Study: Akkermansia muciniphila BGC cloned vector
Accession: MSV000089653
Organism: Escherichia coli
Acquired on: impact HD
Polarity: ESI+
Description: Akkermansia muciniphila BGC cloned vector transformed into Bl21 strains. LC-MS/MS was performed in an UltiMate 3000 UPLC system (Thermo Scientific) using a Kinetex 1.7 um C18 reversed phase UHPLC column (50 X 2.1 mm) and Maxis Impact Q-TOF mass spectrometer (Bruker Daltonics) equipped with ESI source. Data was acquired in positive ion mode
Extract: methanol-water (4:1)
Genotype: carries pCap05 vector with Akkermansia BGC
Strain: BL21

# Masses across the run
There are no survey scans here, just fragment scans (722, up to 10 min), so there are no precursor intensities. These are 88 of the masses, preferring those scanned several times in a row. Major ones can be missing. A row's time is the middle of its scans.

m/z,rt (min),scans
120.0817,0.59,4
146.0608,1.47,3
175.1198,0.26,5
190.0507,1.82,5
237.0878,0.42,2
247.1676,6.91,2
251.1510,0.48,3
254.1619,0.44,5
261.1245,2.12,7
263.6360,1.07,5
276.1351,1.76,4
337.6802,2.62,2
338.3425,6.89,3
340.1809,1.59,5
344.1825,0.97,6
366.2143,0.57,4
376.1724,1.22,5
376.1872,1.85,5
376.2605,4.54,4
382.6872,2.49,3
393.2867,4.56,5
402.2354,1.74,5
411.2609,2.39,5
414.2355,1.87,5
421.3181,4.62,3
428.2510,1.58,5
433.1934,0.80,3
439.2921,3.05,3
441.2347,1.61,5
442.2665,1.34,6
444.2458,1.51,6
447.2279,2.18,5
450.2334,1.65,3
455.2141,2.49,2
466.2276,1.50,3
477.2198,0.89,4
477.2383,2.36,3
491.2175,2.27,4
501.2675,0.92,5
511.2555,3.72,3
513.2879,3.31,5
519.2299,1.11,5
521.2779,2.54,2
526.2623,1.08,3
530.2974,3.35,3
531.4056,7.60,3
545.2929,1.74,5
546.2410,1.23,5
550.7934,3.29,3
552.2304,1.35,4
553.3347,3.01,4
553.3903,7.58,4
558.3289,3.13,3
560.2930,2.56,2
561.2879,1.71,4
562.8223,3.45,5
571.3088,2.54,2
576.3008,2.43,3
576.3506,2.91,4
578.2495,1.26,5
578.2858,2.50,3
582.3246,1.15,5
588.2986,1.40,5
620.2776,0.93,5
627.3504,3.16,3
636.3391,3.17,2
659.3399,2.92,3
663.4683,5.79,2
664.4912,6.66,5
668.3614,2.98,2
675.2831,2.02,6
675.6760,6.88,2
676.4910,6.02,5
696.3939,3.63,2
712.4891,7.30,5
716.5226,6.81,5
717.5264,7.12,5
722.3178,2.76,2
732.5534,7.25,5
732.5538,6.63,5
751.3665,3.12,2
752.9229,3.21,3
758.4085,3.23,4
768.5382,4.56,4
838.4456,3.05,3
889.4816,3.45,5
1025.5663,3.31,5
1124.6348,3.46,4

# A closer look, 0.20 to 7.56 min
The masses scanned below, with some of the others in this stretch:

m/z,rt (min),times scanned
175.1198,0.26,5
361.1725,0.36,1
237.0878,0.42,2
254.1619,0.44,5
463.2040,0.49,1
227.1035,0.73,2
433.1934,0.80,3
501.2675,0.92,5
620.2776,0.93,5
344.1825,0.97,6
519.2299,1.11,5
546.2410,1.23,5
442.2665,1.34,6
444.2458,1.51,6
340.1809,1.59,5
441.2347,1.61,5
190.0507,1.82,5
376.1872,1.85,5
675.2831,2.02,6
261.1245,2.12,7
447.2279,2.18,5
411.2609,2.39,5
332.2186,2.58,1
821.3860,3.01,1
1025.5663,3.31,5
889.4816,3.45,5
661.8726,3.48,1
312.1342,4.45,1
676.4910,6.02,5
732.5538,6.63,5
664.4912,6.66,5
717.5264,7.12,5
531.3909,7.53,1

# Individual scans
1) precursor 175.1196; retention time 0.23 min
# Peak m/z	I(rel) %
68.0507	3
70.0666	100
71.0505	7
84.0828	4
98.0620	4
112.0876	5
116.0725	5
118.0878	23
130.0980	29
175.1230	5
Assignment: Ion formula C6H15N4O2+; adduct and structure open. Estimated probability 1.00. Likely class: Carboxylic acids and derivatives.
Annotated peaks:
  130.0980 C5H12N3O+ (CH3NO lost)
  118.0878 C5H12NO2+ (CH3N3 lost)
  112.0876 C5H10N3+ (CH5NO2 lost)
  71.0505 C4H7O+
  70.0666 C4H8N+

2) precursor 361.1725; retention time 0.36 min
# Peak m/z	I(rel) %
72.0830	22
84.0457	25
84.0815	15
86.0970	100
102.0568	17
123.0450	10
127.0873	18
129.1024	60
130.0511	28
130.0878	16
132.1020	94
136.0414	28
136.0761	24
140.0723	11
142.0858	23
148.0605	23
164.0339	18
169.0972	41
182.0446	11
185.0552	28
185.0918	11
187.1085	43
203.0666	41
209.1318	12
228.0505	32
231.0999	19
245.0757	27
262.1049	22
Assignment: Ion C14H25N4O7+, likely [M+H]+ of C14H24N4O7; structure open. This scan alone may not settle the call. Estimated probability 0.82.
Annotated peaks:
  262.1049 C9H16N3O6+ (C5H9NO lost)
  231.0999 C9H15N2O5+
  203.0666 C7H11N2O5+
  187.1085 C8H15N2O3+
  164.0339 C6H4N4O2+•
  140.0723 C7H10NO2+
  136.0761 C8H10NO+
  132.1020 C6H14NO2+
  130.0878 C6H12NO2+
  130.0511 C5H8NO3+
  129.1024 C6H13N2O+
  127.0873 C6H11N2O+
  123.0450 C7H7O2+
  86.0970 C5H12N+
  84.0815 C5H10N+
  84.0457 C4H6NO+
Structure candidates for C14H24N4O7 [M+H]+, most likely first:
  Val-Asn-Glu, CC(C)C(N)C(=O)NC(CC(N)=O)C(=O)NC(CCC(=O)O)C(=O)O: 0.38
  none of these: 0.62

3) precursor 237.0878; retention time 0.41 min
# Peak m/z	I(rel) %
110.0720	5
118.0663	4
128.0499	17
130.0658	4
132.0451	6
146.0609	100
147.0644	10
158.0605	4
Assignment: Ion C11H13N2O4+, likely [M+H]+ of C11H12N2O4; structure open. Estimated probability 0.73.
Annotated peaks:
  158.0605 C10H8NO+ (CH5NO3 lost)
  146.0609 C9H8NO+ (C2H5NO3 lost)
  132.0451 C8H6NO+
  128.0499 C9H6N+
Structure candidates for C11H12N2O4 [M+H]+, most likely first:
  3-(3-hydroxy-2-oxo-2,3-dihydro-1H-indol-3-yl)-alanine, NC(CC1(O)C(=O)Nc2ccccc21)C(=O)O: 0.22
  Formylkynurenine, NC(CC(=O)c1ccccc1NC=O)C(=O)O: 0.11
  none of these: 0.67

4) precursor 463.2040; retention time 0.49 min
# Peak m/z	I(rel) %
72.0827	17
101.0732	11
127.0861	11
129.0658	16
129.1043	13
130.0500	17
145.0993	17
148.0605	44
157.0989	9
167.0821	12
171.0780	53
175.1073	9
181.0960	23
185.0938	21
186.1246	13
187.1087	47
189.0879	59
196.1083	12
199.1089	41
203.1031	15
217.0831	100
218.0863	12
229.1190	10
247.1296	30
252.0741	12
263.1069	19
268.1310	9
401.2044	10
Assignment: Ion C18H31N4O10+, likely [M+H]+ of C18H30N4O10; structure open. Estimated probability 0.97. Likely class: Polypeptides.
Annotated peaks:
  401.2044 C17H29N4O7+ (CH2O3 lost)
  268.1310 C12H18N3O4+
  252.0741 C8H14NO8+
  247.1296 C10H19N2O5+
  229.1190 C10H17N2O4+
  217.0831 C8H13N2O5+
  203.1031 C8H15N2O4+
  199.1089 C9H15N2O3+
  196.1083 C9H14N3O2+
  189.0879 C7H13N2O4+
  187.1087 C8H15N2O3+
  186.1246 C8H16N3O2+
  185.0938 C8H13N2O3+
  171.0780 C7H11N2O3+
  167.0821 C8H11N2O2+
  157.0989 C7H13N2O2+
  130.0500 C5H8NO3+
  129.0658 C5H9N2O2+

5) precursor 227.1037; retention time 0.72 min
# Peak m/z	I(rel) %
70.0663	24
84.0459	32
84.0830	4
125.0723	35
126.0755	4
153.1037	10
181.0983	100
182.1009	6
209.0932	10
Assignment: Ion formula C10H15N2O4+; adduct and structure open. Estimated probability 1.00. Likely class: Carboxylic acids and derivatives.
Annotated peaks:
  209.0932 C10H13N2O3+ (H2O lost)
  181.0983 C9H13N2O2+ (CH2O2 lost)
  153.1037 C8H13N2O+ (C2H2O3 lost)
  125.0723 C6H9N2O+
  84.0459 C4H6NO+
  70.0663 C4H8N+

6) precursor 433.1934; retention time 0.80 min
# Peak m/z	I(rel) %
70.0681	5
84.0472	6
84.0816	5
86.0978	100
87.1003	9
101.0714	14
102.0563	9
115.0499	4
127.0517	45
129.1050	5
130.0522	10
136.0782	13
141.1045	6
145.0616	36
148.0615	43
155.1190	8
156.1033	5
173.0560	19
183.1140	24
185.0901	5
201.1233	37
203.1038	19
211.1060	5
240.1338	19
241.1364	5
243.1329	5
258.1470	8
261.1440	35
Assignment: Ion C17H29N4O9+, likely [M+H]+ of C17H28N4O9; structure open. Estimated probability 0.98.
Annotated peaks:
  258.1470 C11H20N3O4+
  243.1329 C6H19N4O6+
  211.1060 C5H15N4O5+
  203.1038 C8H15N2O4+
  183.1140 C9H15N2O2+
  173.0560 C6H9N2O4+
  156.1033 C8H14NO2+
  155.1190 C8H15N2O+
  148.0615 C5H10NO4+
  145.0616 C5H9N2O3+
  127.0517 C5H7N2O2+
  102.0563 C4H8NO2+
  101.0714 C4H9N2O+
  86.0978 C5H12N+
  84.0816 C5H10N+
Structure candidates for C17H28N4O9 [M+H]+, most likely first:
  CC(C)CC(NC(=O)C(CC(=O)O)NC(=O)CN)C(=O)NC(CCC(=O)O)C(=O)O (in silico): 0.15
  none of these: 0.85

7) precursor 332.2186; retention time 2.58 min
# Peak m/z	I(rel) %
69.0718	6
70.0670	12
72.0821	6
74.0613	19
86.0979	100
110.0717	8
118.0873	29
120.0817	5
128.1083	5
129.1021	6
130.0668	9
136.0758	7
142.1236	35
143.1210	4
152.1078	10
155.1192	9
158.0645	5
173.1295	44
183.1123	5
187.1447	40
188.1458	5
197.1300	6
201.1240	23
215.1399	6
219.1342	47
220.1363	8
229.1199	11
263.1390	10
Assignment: [M+H]+ of C15H29N3O5; a weak lead is Ile-Thr-Val, CCC(C)C(N)C(=O)NC(C(=O)NC(C(=O)O)C(C)C)C(C)O or something close to it. Estimated probability 0.52. Likely class: Polypeptides.
Annotated peaks:
  229.1199 C10H17N2O4+
  219.1342 C9H19N2O4+
  215.1399 C10H19N2O3+
  201.1240 C9H17N2O3+
  197.1300 C10H17N2O2+
  187.1447 C9H19N2O2+
  173.1295 C8H17N2O2+
  155.1192 C8H15N2O+
  152.1078 C9H14NO+
  142.1236 C8H16NO+
  136.0758 C8H10NO+
  130.0668 C9H8N+
  128.1083 C7H14NO+
  120.0817 C8H10N+
  118.0873 C5H12NO2+
  110.0717 C5H8N3+
  86.0979 C5H12N+
  74.0613 C3H8NO+
  72.0821 C4H10N+
Structure candidates for C15H29N3O5 [M+H]+, most likely first:
  Ile-Thr-Val, CCC(C)C(N)C(=O)NC(C(=O)NC(C(=O)O)C(C)C)C(C)O: 0.41
  Leu-Thr-Val, CC(C)CC(N)C(=O)NC(C(=O)NC(C(=O)O)C(C)C)C(C)O: 0.07
  none of these: 0.52

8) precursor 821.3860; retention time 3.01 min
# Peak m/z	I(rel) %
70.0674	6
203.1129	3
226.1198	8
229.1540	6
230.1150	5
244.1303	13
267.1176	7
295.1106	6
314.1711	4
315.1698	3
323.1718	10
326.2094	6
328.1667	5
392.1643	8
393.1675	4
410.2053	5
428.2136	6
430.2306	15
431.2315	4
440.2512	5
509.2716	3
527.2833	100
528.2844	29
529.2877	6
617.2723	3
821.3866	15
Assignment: Ion C37H57N8O11S+, likely [M+H]+ of C37H56N8O11S; structure open. Estimated probability 0.75.
Annotated peaks:
  821.3866 C37H57N8O11S+ (precursor)
  244.1303 C10H18N3O4+
  230.1150 C9H16N3O4+
  226.1198 C10H16N3O3+
Structure candidates for C37H56N8O11S [M+H]+, most likely first:
  CC(C)C(NC(=O)C(CO)NC(=O)C(CCC(N)=O)NC(=O)C1CCCN1C(=O)C1CCCN1C(=O)C(Cc1ccccc1)NC(=O)C(N)CCS(C)=O)C(=O)O (in silico): 0.14
  none of these: 0.86

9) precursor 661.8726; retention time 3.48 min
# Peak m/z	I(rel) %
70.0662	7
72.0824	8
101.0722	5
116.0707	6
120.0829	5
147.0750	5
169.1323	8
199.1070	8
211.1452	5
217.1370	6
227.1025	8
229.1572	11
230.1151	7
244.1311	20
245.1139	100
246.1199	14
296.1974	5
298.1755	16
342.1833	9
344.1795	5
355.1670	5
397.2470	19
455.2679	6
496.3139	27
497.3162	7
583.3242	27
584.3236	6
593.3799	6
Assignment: Fragments with one fitting formula: 116.0707 C5H10NO2+, 101.0722 C4H9N2O+, 70.0662 C4H8N+.

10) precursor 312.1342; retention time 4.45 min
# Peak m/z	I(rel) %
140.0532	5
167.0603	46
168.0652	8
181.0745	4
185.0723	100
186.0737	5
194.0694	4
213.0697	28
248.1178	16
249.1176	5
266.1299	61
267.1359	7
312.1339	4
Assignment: Tentatively CC(C)C(NC(=O)c1cc2c(cn1)[nH]c1ccccc12)C(=O)O (C17H17N3O3, [M+H]+). Estimated probability 0.58.
Annotated peaks:
  312.1339 C17H18N3O3+ (precursor)
  266.1299 C16H16N3O+ (CH2O2 lost)
  248.1178 C13H16N2O3+•
  185.0723 C11H9N2O+
Structure candidates for C17H17N3O3 [M+H]+, most likely first:
  CC(C)C(NC(=O)c1cc2c(cn1)[nH]c1ccccc12)C(=O)O: 0.58
  CC(C)C(NC(=O)c1nccc2c1[nH]c1ccccc12)C(=O)O (in silico): 0.05
  none of these: 0.37

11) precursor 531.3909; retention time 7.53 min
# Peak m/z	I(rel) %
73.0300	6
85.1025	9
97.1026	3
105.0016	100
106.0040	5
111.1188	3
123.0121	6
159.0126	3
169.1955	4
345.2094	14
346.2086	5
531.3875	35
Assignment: Fragments with one fitting formula: 85.1025 C6H13+, 73.0300 C3H5O2+.

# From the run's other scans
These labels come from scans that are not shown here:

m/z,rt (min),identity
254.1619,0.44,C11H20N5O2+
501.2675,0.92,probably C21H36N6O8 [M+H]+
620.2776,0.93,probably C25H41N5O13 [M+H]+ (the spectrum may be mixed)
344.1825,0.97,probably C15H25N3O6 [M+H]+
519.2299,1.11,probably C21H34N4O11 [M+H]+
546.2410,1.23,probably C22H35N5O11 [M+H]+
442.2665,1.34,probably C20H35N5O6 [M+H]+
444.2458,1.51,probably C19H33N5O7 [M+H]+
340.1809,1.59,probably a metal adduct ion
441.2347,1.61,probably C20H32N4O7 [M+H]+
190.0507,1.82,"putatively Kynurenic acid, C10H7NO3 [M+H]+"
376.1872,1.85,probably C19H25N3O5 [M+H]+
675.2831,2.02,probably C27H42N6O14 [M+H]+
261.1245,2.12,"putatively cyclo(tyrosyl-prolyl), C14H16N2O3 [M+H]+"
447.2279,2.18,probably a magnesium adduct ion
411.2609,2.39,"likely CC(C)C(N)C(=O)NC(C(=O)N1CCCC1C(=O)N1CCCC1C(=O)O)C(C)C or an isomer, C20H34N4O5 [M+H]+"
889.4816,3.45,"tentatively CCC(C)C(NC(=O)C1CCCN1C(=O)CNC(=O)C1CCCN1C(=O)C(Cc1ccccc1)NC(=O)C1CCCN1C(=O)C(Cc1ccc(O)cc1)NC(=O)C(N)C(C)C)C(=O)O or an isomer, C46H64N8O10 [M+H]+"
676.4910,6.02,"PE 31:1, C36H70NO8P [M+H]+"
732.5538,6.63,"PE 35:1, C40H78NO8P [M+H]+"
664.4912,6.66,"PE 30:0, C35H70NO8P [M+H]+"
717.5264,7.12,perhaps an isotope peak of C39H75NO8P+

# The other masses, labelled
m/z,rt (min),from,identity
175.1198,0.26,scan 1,C6H15N4O2+
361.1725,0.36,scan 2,probably C14H24N4O7 [M+H]+
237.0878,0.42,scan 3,probably C11H12N2O4 [M+H]+
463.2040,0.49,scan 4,probably C18H30N4O10 [M+H]+
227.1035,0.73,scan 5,C10H15N2O4+
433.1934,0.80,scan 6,probably C17H28N4O9 [M+H]+
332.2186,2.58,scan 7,"tentatively Ile-Thr-Val or an isomer, C15H29N3O5 [M+H]+"
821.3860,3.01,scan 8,probably C37H56N8O11S [M+H]+
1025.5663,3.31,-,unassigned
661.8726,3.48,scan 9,unassigned
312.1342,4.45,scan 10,"tentatively CC(C)C(NC(=O)c1cc2c(cn1)[nH]c1ccccc12)C(=O)O, C17H17N3O3 [M+H]+"
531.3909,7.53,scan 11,unassigned